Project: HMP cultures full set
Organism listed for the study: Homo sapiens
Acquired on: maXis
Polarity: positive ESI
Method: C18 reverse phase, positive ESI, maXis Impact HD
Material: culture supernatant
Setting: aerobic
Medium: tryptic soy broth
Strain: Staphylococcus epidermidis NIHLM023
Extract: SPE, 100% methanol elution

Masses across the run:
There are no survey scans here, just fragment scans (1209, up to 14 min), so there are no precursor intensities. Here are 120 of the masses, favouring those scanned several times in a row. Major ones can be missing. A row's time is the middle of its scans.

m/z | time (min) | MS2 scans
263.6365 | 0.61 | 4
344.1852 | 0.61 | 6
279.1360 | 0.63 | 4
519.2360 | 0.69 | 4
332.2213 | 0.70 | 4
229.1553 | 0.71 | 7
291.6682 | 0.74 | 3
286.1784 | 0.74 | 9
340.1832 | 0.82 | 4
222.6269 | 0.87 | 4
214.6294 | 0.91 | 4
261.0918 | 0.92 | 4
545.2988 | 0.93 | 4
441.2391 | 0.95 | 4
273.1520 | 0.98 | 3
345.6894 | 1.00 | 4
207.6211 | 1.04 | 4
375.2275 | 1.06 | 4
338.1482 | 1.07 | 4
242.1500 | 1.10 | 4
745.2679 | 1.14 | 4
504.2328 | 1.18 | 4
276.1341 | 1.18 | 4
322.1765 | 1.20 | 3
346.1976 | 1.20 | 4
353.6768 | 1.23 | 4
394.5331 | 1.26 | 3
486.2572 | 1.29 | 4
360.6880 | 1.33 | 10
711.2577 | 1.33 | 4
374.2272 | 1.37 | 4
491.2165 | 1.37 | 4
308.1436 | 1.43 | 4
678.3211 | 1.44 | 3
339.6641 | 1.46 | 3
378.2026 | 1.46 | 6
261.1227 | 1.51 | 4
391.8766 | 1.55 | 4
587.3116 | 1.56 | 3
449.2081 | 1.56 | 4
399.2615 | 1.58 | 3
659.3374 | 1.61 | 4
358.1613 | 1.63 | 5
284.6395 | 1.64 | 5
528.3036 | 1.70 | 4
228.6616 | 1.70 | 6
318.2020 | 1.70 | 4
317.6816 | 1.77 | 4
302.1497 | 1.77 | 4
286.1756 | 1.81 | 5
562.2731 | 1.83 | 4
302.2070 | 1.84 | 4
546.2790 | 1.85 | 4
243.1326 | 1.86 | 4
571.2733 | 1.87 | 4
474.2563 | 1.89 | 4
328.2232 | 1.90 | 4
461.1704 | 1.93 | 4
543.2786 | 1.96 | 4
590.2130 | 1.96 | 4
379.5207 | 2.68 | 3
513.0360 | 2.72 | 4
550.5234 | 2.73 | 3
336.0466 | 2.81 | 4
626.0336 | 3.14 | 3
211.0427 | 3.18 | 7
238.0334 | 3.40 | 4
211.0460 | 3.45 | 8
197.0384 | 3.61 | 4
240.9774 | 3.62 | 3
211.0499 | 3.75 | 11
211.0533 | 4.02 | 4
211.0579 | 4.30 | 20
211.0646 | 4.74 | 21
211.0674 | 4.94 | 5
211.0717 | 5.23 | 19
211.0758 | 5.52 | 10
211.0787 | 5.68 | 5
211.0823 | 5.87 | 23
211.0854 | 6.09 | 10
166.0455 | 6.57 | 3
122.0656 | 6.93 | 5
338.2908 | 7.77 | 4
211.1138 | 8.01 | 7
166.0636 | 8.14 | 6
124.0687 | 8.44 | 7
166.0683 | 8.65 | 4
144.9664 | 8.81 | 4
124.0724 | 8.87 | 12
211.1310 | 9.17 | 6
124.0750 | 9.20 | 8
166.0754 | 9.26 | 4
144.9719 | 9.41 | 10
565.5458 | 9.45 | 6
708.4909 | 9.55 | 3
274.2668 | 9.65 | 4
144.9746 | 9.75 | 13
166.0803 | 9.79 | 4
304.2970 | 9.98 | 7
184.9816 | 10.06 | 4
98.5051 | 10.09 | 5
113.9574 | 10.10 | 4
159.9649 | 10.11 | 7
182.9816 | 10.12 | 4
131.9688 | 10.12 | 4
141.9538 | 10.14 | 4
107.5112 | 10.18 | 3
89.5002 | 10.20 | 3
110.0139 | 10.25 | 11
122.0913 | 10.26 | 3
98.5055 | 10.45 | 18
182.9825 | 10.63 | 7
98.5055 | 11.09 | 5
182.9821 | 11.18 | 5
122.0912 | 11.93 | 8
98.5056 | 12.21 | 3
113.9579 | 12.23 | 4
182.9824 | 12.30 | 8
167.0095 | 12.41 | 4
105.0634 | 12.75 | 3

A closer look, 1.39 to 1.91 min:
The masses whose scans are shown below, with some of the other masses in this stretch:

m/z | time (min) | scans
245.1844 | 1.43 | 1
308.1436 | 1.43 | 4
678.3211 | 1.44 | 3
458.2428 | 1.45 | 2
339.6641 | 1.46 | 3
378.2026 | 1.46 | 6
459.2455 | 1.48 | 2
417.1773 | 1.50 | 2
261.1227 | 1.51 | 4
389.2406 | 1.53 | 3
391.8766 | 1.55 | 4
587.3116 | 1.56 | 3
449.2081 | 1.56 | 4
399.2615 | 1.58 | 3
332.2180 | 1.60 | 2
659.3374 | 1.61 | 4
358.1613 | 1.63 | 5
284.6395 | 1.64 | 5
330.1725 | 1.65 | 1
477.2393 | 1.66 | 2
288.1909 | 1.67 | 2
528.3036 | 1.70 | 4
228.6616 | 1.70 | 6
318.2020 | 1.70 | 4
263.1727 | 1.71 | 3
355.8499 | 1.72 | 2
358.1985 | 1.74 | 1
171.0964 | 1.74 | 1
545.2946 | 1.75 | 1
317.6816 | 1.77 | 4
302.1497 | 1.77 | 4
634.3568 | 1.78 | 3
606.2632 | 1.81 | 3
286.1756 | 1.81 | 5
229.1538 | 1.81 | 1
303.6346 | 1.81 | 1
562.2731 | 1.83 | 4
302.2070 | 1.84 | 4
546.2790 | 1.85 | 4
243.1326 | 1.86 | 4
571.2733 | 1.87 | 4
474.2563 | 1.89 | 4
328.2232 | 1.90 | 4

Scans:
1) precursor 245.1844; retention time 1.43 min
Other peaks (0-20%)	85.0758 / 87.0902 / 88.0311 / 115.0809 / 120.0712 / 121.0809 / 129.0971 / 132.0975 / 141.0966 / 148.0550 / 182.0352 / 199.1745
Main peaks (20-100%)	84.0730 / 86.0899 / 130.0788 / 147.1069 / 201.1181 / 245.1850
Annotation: Composition C12H25N2O3+; not identified further. A better scan would help confirm this. Much of the strong signal is not assigned to this ion.

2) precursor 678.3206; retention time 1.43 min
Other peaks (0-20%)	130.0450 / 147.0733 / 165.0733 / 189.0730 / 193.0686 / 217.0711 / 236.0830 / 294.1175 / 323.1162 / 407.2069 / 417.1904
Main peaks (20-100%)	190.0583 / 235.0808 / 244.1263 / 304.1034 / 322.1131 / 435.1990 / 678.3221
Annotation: Best ion formula, uncertain: C29H44N9O10+. Confidence 0.85. Class: Polypeptides.

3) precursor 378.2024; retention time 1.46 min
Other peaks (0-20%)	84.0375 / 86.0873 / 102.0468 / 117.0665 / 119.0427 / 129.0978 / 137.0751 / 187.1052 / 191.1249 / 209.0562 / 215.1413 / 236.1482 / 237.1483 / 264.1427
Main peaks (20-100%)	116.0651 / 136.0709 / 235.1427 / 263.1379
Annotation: Likely formula C19H27N3O5 ([M+H]+, ion C19H28N3O5+). Confidence 0.97. Class: Carboxylic acids and derivatives.
Structure candidates for C19H27N3O5 [M+H]+, most likely first:
- Tyr-Val-Pro, CC(C)C(NC(=O)C(N)Cc1ccc(O)cc1)C(=O)N1CCCC1C(=O)O: 0.15
- Val-Tyr-Pro, CC(C)C(N)C(=O)NC(Cc1ccc(O)cc1)C(=O)N1CCCC1C(=O)O: 0.07
- other: 0.78
Annotated peaks:
- 263.1379: C14H19N2O3+
- 235.1427: C13H19N2O2+
- 136.0709: C3H10N3O3+

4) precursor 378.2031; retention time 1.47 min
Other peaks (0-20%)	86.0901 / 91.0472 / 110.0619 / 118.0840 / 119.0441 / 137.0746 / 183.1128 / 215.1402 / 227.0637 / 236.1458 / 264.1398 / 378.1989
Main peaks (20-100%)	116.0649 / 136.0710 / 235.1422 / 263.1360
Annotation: Likely formula C19H27N3O5 ([M+H]+, ion C19H28N3O5+). Confidence 0.98. Class: Carboxylic acids and derivatives.
Structure candidates for C19H27N3O5 [M+H]+, most likely first:
- Tyr-Val-Pro, CC(C)C(NC(=O)C(N)Cc1ccc(O)cc1)C(=O)N1CCCC1C(=O)O: 0.15
- Val-Tyr-Pro, CC(C)C(N)C(=O)NC(Cc1ccc(O)cc1)C(=O)N1CCCC1C(=O)O: 0.07
- other: 0.78
Annotated peaks:
- 378.1989: C19H28N3O5+ (precursor)
- 235.1422: C13H19N2O2+
- 136.0710: C3H10N3O3+
- 119.0441: C3H7N2O3+

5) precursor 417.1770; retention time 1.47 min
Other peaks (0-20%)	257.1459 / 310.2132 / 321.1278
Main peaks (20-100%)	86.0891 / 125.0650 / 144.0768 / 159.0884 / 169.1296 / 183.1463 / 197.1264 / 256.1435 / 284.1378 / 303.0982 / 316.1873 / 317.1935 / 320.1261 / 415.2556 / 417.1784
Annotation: [M+H]+ of C20H24N4O6; probably O=C(O)CC(NC(=O)C(Cc1c[nH]c2ccccc12)NC(=O)C1CCCN1)C(=O)O or a near isomer. Confidence 0.75.
Annotated peaks:
- 417.1784: C20H25N4O6+ (precursor)
- 316.1873: C17H24N4O2+•
- 303.0982: C15H15N2O5+
- 284.1378: C16H18N3O2+
- 256.1435: C15H18N3O+
- 197.1264: C10H17N2O2+
- 144.0768: C5H10N3O2+

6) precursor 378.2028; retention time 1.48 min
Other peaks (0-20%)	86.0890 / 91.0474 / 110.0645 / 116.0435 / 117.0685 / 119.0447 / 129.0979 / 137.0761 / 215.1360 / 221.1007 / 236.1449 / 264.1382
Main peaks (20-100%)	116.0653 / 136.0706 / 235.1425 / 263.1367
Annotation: Likely formula C19H27N3O5 ([M+H]+, ion C19H28N3O5+). Confidence 0.98. Class: Carboxylic acids and derivatives.
Structure candidates for C19H27N3O5 [M+H]+, most likely first:
- Tyr-Val-Pro, CC(C)C(NC(=O)C(N)Cc1ccc(O)cc1)C(=O)N1CCCC1C(=O)O: 0.15
- Val-Tyr-Pro, CC(C)C(N)C(=O)NC(Cc1ccc(O)cc1)C(=O)N1CCCC1C(=O)O: 0.07
- other: 0.78
Annotated peaks:
- 263.1367: C14H19N2O3+
- 235.1425: C13H19N2O2+
- 136.0706: C3H10N3O3+
- 119.0447: C3H7N2O3+

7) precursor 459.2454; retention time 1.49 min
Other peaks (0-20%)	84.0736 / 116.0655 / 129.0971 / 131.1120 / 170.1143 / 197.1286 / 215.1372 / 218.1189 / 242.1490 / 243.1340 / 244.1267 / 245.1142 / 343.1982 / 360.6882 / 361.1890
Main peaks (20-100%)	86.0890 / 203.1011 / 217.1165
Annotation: Likely formula C20H34N4O8 ([M+H]+, ion C20H35N4O8+). Confidence 0.89. Class: Polypeptides. A better scan would help confirm this.
Structure candidates for C20H34N4O8 [M+H]+, most likely first:
- CCC(C)C(NC(=O)C(N)CCC(=O)O)C(=O)N1CCCC1C(=O)NC(C(=O)O)C(C)O (in silico): 0.07
- CC(C)CC(NC(=O)C(N)CCC(=O)O)C(=O)N1CCCC1C(=O)NC(C(=O)O)C(C)O (in silico): 0.05
- other: 0.88
Annotated peaks:
- 343.1982: C15H27N4O5+
- 245.1142: C10H17N2O5+
- 244.1267: C10H18N3O4+
- 243.1340: C11H19N2O4+
- 242.1490: C11H20N3O3+
- 217.1165: C9H17N2O4+
- 215.1372: C10H19N2O3+
- 203.1011: C8H15N2O4+

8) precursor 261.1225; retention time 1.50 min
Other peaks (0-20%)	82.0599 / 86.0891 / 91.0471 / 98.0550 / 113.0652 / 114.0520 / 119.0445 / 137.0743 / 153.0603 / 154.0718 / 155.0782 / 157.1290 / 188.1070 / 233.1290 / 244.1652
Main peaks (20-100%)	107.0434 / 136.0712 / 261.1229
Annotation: Composition C14H17N2O3+; not identified further. A better scan would help confirm this. Much of the strong signal is not assigned to this ion.

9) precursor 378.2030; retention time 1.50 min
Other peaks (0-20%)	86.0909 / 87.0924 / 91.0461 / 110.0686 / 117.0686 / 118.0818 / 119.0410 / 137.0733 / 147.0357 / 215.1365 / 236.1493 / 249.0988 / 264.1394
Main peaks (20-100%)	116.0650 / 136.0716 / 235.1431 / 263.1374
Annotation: Likely formula C19H27N3O5 ([M+H]+, ion C19H28N3O5+). Confidence 0.98. Class: Carboxylic acids and derivatives.
Structure candidates for C19H27N3O5 [M+H]+, most likely first:
- Tyr-Val-Pro, CC(C)C(NC(=O)C(N)Cc1ccc(O)cc1)C(=O)N1CCCC1C(=O)O: 0.15
- Val-Tyr-Pro, CC(C)C(N)C(=O)NC(Cc1ccc(O)cc1)C(=O)N1CCCC1C(=O)O: 0.07
- other: 0.78
Annotated peaks:
- 263.1374: C14H19N2O3+
- 235.1431: C13H19N2O2+
- 136.0716: C3H10N3O3+

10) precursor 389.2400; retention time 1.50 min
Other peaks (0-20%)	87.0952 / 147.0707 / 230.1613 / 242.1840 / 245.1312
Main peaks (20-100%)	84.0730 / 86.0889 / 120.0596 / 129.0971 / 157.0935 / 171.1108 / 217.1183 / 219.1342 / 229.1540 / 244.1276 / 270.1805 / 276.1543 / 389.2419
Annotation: Composition C17H33N4O6+; not identified further. A better scan would help confirm this.

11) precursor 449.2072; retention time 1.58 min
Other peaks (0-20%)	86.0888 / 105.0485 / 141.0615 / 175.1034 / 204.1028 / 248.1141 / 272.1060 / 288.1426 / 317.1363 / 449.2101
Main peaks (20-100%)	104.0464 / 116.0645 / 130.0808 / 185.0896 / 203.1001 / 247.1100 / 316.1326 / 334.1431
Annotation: Tentatively CSCCC(NC(=O)C(NC(=O)C(N)C(C)O)C(C)O)C(=O)N1CCCC1C(=O)O or a related isomer (C18H32N4O7S, [M+H]+). Confidence 0.58. Class: Carboxylic acids and derivatives.
Annotated peaks:
- 449.2101: C18H33N4O7S+ (precursor)
- 334.1431: C13H24N3O5S+
- 316.1326: C13H22N3O4S+
- 272.1060: C11H18N3O3S+
- 247.1100: C10H19N2O3S+

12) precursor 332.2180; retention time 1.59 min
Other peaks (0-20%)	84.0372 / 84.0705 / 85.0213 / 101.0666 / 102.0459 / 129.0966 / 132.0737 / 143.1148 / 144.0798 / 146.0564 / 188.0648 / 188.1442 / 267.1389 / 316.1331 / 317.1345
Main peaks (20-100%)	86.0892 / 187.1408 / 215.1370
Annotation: Likely formula C15H29N3O5 ([M+H]+, ion C15H30N3O5+).

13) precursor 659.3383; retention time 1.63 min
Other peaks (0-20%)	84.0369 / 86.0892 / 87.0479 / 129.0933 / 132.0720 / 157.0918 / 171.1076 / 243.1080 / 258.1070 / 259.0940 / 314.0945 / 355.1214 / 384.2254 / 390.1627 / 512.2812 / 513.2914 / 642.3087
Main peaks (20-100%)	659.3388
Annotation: Likely formula C27H46N8O11 ([M+H]+, ion C27H47N8O11+). Confidence 0.90. Class: Polypeptides.
Annotated peaks:
- 659.3388: C27H47N8O11+ (precursor)
- 642.3087: C27H44N7O11+ (NH3 lost)
- 258.1070: C10H16N3O5+

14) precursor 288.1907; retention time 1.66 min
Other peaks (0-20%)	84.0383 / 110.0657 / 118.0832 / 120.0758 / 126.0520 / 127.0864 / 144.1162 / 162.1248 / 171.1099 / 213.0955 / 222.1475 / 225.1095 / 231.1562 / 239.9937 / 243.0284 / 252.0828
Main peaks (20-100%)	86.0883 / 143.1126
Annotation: Likely formula C13H25N3O4 ([M+H]+, ion C13H26N3O4+). Much of the strong signal is not assigned to this ion.

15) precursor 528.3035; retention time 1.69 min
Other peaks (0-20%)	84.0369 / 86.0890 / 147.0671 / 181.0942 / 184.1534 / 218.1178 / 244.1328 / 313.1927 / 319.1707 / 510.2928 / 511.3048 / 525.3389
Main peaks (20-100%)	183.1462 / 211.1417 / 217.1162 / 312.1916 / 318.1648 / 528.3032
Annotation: Likely formula C24H41N5O8 ([M+H]+, ion C24H42N5O8+). Confidence 0.95. Class: Polypeptides.
Structure candidates for C24H41N5O8 [M+H]+, most likely first:
- CC(C)CC(NC(=O)C1CCCN1)C(=O)NC(C(=O)N1CCCC1C(=O)NC(C(=O)O)C(C)O)C(C)O (in silico): 0.13
- CCC(C)C(NC(=O)C1CCCN1)C(=O)NC(C(=O)N1CCCC1C(=O)NC(C(=O)O)C(C)O)C(C)O (in silico): 0.05
- other: 0.82
Annotated peaks:
- 528.3032: C24H42N5O8+ (precursor)
- 510.2928: C24H40N5O7+ (H2O lost)
- 318.1648: C13H24N3O6+
- 312.1916: C15H26N3O4+
- 244.1328: C15H18NO2+
- 211.1417: C9H17N5O+•

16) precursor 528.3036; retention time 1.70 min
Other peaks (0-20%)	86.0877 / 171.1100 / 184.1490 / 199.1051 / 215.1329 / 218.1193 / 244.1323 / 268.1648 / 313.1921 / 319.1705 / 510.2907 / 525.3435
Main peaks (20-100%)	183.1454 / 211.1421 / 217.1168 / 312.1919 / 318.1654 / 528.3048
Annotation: Likely formula C24H41N5O8 ([M+H]+, ion C24H42N5O8+). Confidence 0.98. Class: Polypeptides.
Structure candidates for C24H41N5O8 [M+H]+, most likely first:
- CCC(C)C(NC(=O)C1CCCN1)C(=O)NC(C(=O)N1CCCC1C(=O)NC(C(=O)O)C(C)O)C(C)O (in silico): 0.08
- CC(C)CC(NC(=O)C1CCCN1)C(=O)NC(C(=O)N1CCCC1C(=O)NC(C(=O)O)C(C)O)C(C)O (in silico): 0.05
- other: 0.87
Annotated peaks:
- 528.3048: C24H42N5O8+ (precursor)
- 510.2907: C24H40N5O7+ (H2O lost)
- 318.1654: C13H24N3O6+
- 312.1919: C15H26N3O4+
- 268.1648: C13H22N3O3+
- 244.1323: C15H18NO2+
- 217.1168: C9H17N2O4+

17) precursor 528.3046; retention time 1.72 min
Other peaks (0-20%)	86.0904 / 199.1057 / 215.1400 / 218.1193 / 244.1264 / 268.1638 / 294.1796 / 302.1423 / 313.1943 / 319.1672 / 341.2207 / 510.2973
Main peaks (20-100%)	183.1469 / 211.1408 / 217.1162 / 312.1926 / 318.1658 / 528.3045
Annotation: Likely formula C24H41N5O8 ([M+H]+, ion C24H42N5O8+). Confidence 0.96. Class: Polypeptides.
Structure candidates for C24H41N5O8 [M+H]+, most likely first:
- CC(C)CC(NC(=O)C1CCCN1)C(=O)NC(C(=O)N1CCCC1C(=O)NC(C(=O)O)C(C)O)C(C)O (in silico): 0.13
- CCC(C)C(NC(=O)C1CCCN1)C(=O)NC(C(=O)N1CCCC1C(=O)NC(C(=O)O)C(C)O)C(C)O (in silico): 0.05
- other: 0.82
Annotated peaks:
- 528.3045: C24H42N5O8+ (precursor)
- 341.2207: C21H29N2O2+
- 318.1658: C13H24N3O6+
- 294.1796: C15H24N3O3+
- 268.1638: C13H22N3O3+
- 211.1408: C6H19N4O4+

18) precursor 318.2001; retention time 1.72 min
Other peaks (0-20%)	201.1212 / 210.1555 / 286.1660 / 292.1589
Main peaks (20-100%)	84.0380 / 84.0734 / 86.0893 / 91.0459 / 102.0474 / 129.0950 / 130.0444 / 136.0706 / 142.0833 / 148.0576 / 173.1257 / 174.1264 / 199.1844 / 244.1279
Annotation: Not annotated.

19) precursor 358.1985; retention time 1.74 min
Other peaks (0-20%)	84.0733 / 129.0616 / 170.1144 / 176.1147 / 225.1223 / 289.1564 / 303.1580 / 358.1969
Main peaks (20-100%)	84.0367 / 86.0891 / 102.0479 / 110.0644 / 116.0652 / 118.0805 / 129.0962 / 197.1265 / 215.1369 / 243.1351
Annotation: Best ion formula, uncertain: C16H28N3O6+. A better scan would help confirm this. Much of the strong signal is not assigned to this ion.

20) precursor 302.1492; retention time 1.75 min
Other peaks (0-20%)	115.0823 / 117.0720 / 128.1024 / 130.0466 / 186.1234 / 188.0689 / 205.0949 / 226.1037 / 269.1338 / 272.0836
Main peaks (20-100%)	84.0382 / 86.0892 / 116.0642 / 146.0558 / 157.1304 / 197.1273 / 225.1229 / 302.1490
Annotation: Composition C16H20N3O3+; not identified further. A better scan would help confirm this.

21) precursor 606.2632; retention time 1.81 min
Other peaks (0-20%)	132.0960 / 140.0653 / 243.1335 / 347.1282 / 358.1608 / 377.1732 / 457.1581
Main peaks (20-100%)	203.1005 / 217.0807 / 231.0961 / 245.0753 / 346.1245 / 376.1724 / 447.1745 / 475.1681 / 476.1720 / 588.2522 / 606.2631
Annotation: Likely formula C24H39N5O13 ([M+H]+, ion C24H40N5O13+). Confidence 0.96.
Structure candidates for C24H39N5O13 [M+H]+, most likely first:
- CCC(C)C(NC(=O)C(CCC(=O)O)NC(=O)C(CC(=O)O)NC(=O)C(CCC(=O)O)NC(=O)C(N)C(C)O)C(=O)O (in silico): 0.06
- CC(C)CC(NC(=O)C(CCC(=O)O)NC(=O)C(CC(=O)O)NC(=O)C(CCC(=O)O)NC(=O)C(N)C(C)O)C(=O)O (in silico): 0.04
- other: 0.90
Annotated peaks:
- 606.2631: C24H40N5O13+ (precursor)
- 588.2522: C24H38N5O12+ (H2O lost)
- 447.1745: C22H27N2O8+
- 358.1608: C15H24N3O7+
- 346.1245: C13H20N3O8+
- 245.0753: C9H13N2O6+
- 243.1335: C11H19N2O4+
- 231.0961: C9H15N2O5+
- 217.0807: C8H13N2O5+

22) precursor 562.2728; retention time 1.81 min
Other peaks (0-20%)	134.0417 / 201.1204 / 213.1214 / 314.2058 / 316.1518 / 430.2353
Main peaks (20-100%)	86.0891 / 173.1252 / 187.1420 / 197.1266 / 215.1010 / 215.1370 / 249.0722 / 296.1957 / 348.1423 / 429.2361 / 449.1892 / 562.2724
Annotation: Likely formula C23H39N5O11 ([M+H]+, ion C23H40N5O11+). Confidence 0.96. Class: Carboxylic acids and derivatives.
Annotated peaks:
- 562.2724: C23H40N5O11+ (precursor)
- 430.2353: C16H36N3O10+
- 348.1423: C15H24O9+•
- 314.2058: C15H28N3O4+
- 296.1957: C15H26N3O3+
- 249.0722: C8H13N2O7+
- 215.1010: C9H15N2O4+

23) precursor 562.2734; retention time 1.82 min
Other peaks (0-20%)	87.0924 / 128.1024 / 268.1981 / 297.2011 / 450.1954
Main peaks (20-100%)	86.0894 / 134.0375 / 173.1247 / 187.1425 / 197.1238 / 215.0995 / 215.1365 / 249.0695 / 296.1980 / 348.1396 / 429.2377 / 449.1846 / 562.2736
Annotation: Likely formula C23H39N5O11 ([M+H]+, ion C23H40N5O11+). Confidence 0.95. Class: Carboxylic acids and derivatives.
Annotated peaks:
- 562.2736: C23H40N5O11+ (precursor)
- 449.1846: C17H29N4O10+
- 348.1396: C13H22N3O8+
- 268.1981: C9H26N5O4+
- 215.0995: C4H15N4O6+
- 197.1238: C5H17N4O4+

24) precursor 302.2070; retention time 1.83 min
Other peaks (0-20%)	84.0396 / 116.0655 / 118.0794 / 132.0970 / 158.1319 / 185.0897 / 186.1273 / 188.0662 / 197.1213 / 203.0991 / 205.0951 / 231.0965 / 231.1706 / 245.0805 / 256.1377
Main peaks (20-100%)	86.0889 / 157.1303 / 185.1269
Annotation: Likely formula C14H27N3O4 ([M+H]+, ion C14H28N3O4+). Much of the strong signal is not assigned to this ion.

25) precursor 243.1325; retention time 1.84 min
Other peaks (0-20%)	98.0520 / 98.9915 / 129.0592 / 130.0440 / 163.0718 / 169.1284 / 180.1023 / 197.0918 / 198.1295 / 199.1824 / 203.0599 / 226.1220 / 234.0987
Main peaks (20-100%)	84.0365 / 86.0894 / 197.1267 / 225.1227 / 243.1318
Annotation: Likely formula C11H18N2O4 ([M+H]+, ion C11H19N2O4+). A better scan would help confirm this. Confidence 0.83.
Annotated peaks:
- 243.1318: C11H19N2O4+ (precursor)
- 225.1227: C11H17N2O3+ (H2O lost)
- 197.1267: C10H17N2O2+ (CH2O2 lost)
- 197.0918: C9H13N2O3+ (C2H6O lost)
- 180.1023: C10H14NO2+ (CH5NO2 lost)
- 163.0718: C5H11N2O4+ (C6H8 lost)

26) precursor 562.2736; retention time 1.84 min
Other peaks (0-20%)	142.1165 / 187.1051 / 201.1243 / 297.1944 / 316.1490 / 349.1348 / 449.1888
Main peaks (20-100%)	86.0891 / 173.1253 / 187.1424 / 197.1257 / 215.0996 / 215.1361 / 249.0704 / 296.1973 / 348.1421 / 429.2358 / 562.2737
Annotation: Likely formula C23H39N5O11 ([M+H]+, ion C23H40N5O11+). Confidence 0.95. Class: Carboxylic acids and derivatives.
Annotated peaks:
- 349.1348: C12H21N4O8+
- 348.1421: C15H24O9+•
- 316.1490: C13H22N3O6+
- 297.1944: C19H25N2O+
- 215.0996: C4H15N4O6+
- 201.1243: C9H17N2O3+
- 197.1257: C8H15N5O+•

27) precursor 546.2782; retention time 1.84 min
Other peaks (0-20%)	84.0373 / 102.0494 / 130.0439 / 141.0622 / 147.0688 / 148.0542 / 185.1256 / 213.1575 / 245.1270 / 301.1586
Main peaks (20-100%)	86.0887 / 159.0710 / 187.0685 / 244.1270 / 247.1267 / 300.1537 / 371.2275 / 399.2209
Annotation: Likely formula C23H39N5O10 ([M+H]+, ion C23H40N5O10+). A better scan would help confirm this. Confidence 0.75.
Annotated peaks:
- 300.1537: C13H22N3O5+
- 245.1270: C14H17N2O2+
- 244.1270: C10H18N3O4+
- 187.0685: C5H9N5O3+•

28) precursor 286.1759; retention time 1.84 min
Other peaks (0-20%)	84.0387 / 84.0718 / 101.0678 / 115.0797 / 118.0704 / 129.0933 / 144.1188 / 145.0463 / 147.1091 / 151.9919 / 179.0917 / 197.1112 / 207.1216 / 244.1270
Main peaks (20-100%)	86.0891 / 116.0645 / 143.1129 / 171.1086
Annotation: Best ion formula, uncertain: C13H24N3O4+. A better scan would help confirm this. Much of the strong signal is not assigned to this ion.

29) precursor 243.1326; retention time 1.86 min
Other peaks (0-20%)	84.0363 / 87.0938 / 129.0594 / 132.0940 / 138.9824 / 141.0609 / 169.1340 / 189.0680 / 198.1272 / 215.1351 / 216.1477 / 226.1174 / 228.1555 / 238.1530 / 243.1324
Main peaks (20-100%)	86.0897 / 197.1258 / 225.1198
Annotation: Composition C11H19N2O4+; not identified further. A better scan would help confirm this.

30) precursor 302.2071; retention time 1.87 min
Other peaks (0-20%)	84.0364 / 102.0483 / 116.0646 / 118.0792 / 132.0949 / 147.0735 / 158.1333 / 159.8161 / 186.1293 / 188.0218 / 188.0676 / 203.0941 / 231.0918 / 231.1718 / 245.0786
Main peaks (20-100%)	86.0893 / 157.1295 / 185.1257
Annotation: Likely formula C14H27N3O4 ([M+H]+, ion C14H28N3O4+). Much of the strong signal is not assigned to this ion.

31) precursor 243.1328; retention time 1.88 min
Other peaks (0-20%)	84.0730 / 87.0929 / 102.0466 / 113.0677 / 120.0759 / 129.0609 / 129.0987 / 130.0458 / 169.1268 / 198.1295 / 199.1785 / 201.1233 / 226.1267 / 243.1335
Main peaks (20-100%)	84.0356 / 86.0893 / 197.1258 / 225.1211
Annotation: Composition C11H19N2O4+; not identified further. A better scan would help confirm this.

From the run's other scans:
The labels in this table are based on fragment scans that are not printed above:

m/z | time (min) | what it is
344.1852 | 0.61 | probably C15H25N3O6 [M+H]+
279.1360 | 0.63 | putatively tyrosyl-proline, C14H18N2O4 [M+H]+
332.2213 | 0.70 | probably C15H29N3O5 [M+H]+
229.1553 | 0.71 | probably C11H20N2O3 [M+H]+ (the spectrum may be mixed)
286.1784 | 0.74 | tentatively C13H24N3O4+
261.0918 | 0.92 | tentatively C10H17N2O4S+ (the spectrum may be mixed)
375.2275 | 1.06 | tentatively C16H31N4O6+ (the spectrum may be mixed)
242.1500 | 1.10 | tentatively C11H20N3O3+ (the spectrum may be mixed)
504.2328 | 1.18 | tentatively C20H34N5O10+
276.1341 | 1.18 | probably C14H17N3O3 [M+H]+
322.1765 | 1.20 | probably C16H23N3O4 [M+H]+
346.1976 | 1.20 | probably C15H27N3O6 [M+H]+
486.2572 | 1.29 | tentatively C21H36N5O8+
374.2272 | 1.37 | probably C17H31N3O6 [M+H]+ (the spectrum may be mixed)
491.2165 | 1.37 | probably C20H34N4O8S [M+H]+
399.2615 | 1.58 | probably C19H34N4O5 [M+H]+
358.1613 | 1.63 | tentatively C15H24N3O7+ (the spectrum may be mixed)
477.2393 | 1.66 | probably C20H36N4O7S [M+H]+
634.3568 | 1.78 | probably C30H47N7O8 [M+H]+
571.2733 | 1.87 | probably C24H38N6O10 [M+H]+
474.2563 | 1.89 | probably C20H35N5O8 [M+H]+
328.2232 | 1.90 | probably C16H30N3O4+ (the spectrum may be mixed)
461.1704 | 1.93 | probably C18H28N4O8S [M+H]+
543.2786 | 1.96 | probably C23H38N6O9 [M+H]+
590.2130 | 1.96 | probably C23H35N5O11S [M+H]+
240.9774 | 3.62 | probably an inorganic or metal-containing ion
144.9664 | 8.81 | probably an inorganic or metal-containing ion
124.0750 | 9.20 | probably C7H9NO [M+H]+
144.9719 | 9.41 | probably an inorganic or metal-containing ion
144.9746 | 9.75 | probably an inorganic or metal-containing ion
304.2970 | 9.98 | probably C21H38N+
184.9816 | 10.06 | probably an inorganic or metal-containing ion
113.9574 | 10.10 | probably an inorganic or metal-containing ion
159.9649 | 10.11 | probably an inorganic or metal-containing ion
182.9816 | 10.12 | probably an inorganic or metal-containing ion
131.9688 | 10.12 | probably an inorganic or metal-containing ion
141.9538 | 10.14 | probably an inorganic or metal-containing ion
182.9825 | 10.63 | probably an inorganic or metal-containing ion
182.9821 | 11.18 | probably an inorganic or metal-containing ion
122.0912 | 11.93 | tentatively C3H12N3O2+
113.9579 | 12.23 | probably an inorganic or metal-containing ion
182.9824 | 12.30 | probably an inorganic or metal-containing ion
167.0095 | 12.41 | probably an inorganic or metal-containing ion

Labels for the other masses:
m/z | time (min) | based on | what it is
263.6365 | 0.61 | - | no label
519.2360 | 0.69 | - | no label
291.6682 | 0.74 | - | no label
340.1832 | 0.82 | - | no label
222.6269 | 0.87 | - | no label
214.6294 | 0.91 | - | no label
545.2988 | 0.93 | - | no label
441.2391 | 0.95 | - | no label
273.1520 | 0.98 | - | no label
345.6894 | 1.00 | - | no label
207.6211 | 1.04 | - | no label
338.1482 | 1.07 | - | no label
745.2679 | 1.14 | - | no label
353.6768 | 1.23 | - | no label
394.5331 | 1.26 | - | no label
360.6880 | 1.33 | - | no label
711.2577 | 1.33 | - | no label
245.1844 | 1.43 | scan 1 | probably C12H25N2O3+ (the spectrum may be mixed)
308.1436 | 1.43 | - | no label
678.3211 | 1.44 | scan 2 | tentatively C29H44N9O10+
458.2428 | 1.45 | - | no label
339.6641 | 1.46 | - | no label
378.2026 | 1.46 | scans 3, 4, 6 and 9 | probably C19H27N3O5 [M+H]+
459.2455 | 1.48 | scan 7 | probably C20H34N4O8 [M+H]+
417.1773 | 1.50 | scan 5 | likely O=C(O)CC(NC(=O)C(Cc1c[nH]c2ccccc12)NC(=O)C1CCCN1)C(=O)O or an isomer, C20H24N4O6 [M+H]+
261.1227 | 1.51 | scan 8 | probably C14H17N2O3+ (the spectrum may be mixed)
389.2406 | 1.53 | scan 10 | probably C17H33N4O6+
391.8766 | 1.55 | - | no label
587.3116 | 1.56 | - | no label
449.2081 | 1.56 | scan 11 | tentatively CSCCC(NC(=O)C(NC(=O)C(N)C(C)O)C(C)O)C(=O)N1CCCC1C(=O)O or an isomer, C18H32N4O7S [M+H]+
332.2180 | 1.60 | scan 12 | probably C15H29N3O5 [M+H]+
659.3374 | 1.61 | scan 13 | probably C27H46N8O11 [M+H]+
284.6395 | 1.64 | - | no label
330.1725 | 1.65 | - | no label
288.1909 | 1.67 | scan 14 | probably C13H25N3O4 [M+H]+ (the spectrum may be mixed)
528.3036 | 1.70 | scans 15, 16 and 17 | probably C24H41N5O8 [M+H]+
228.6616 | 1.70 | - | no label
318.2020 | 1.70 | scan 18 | no label
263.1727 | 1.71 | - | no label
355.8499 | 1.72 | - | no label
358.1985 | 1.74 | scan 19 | tentatively C16H28N3O6+ (the spectrum may be mixed)
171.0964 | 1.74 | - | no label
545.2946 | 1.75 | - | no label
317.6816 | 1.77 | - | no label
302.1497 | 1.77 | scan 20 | probably C16H20N3O3+
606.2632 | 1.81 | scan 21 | probably C24H39N5O13 [M+H]+
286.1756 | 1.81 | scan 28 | tentatively C13H24N3O4+ (the spectrum may be mixed)
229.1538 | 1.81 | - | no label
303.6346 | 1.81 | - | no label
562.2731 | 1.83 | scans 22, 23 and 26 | probably C23H39N5O11 [M+H]+
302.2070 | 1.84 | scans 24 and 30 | probably C14H27N3O4 [M+H]+ (the spectrum may be mixed)
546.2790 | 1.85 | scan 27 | probably C23H39N5O10 [M+H]+
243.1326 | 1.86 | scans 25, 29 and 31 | probably C11H18N2O4 [M+H]+
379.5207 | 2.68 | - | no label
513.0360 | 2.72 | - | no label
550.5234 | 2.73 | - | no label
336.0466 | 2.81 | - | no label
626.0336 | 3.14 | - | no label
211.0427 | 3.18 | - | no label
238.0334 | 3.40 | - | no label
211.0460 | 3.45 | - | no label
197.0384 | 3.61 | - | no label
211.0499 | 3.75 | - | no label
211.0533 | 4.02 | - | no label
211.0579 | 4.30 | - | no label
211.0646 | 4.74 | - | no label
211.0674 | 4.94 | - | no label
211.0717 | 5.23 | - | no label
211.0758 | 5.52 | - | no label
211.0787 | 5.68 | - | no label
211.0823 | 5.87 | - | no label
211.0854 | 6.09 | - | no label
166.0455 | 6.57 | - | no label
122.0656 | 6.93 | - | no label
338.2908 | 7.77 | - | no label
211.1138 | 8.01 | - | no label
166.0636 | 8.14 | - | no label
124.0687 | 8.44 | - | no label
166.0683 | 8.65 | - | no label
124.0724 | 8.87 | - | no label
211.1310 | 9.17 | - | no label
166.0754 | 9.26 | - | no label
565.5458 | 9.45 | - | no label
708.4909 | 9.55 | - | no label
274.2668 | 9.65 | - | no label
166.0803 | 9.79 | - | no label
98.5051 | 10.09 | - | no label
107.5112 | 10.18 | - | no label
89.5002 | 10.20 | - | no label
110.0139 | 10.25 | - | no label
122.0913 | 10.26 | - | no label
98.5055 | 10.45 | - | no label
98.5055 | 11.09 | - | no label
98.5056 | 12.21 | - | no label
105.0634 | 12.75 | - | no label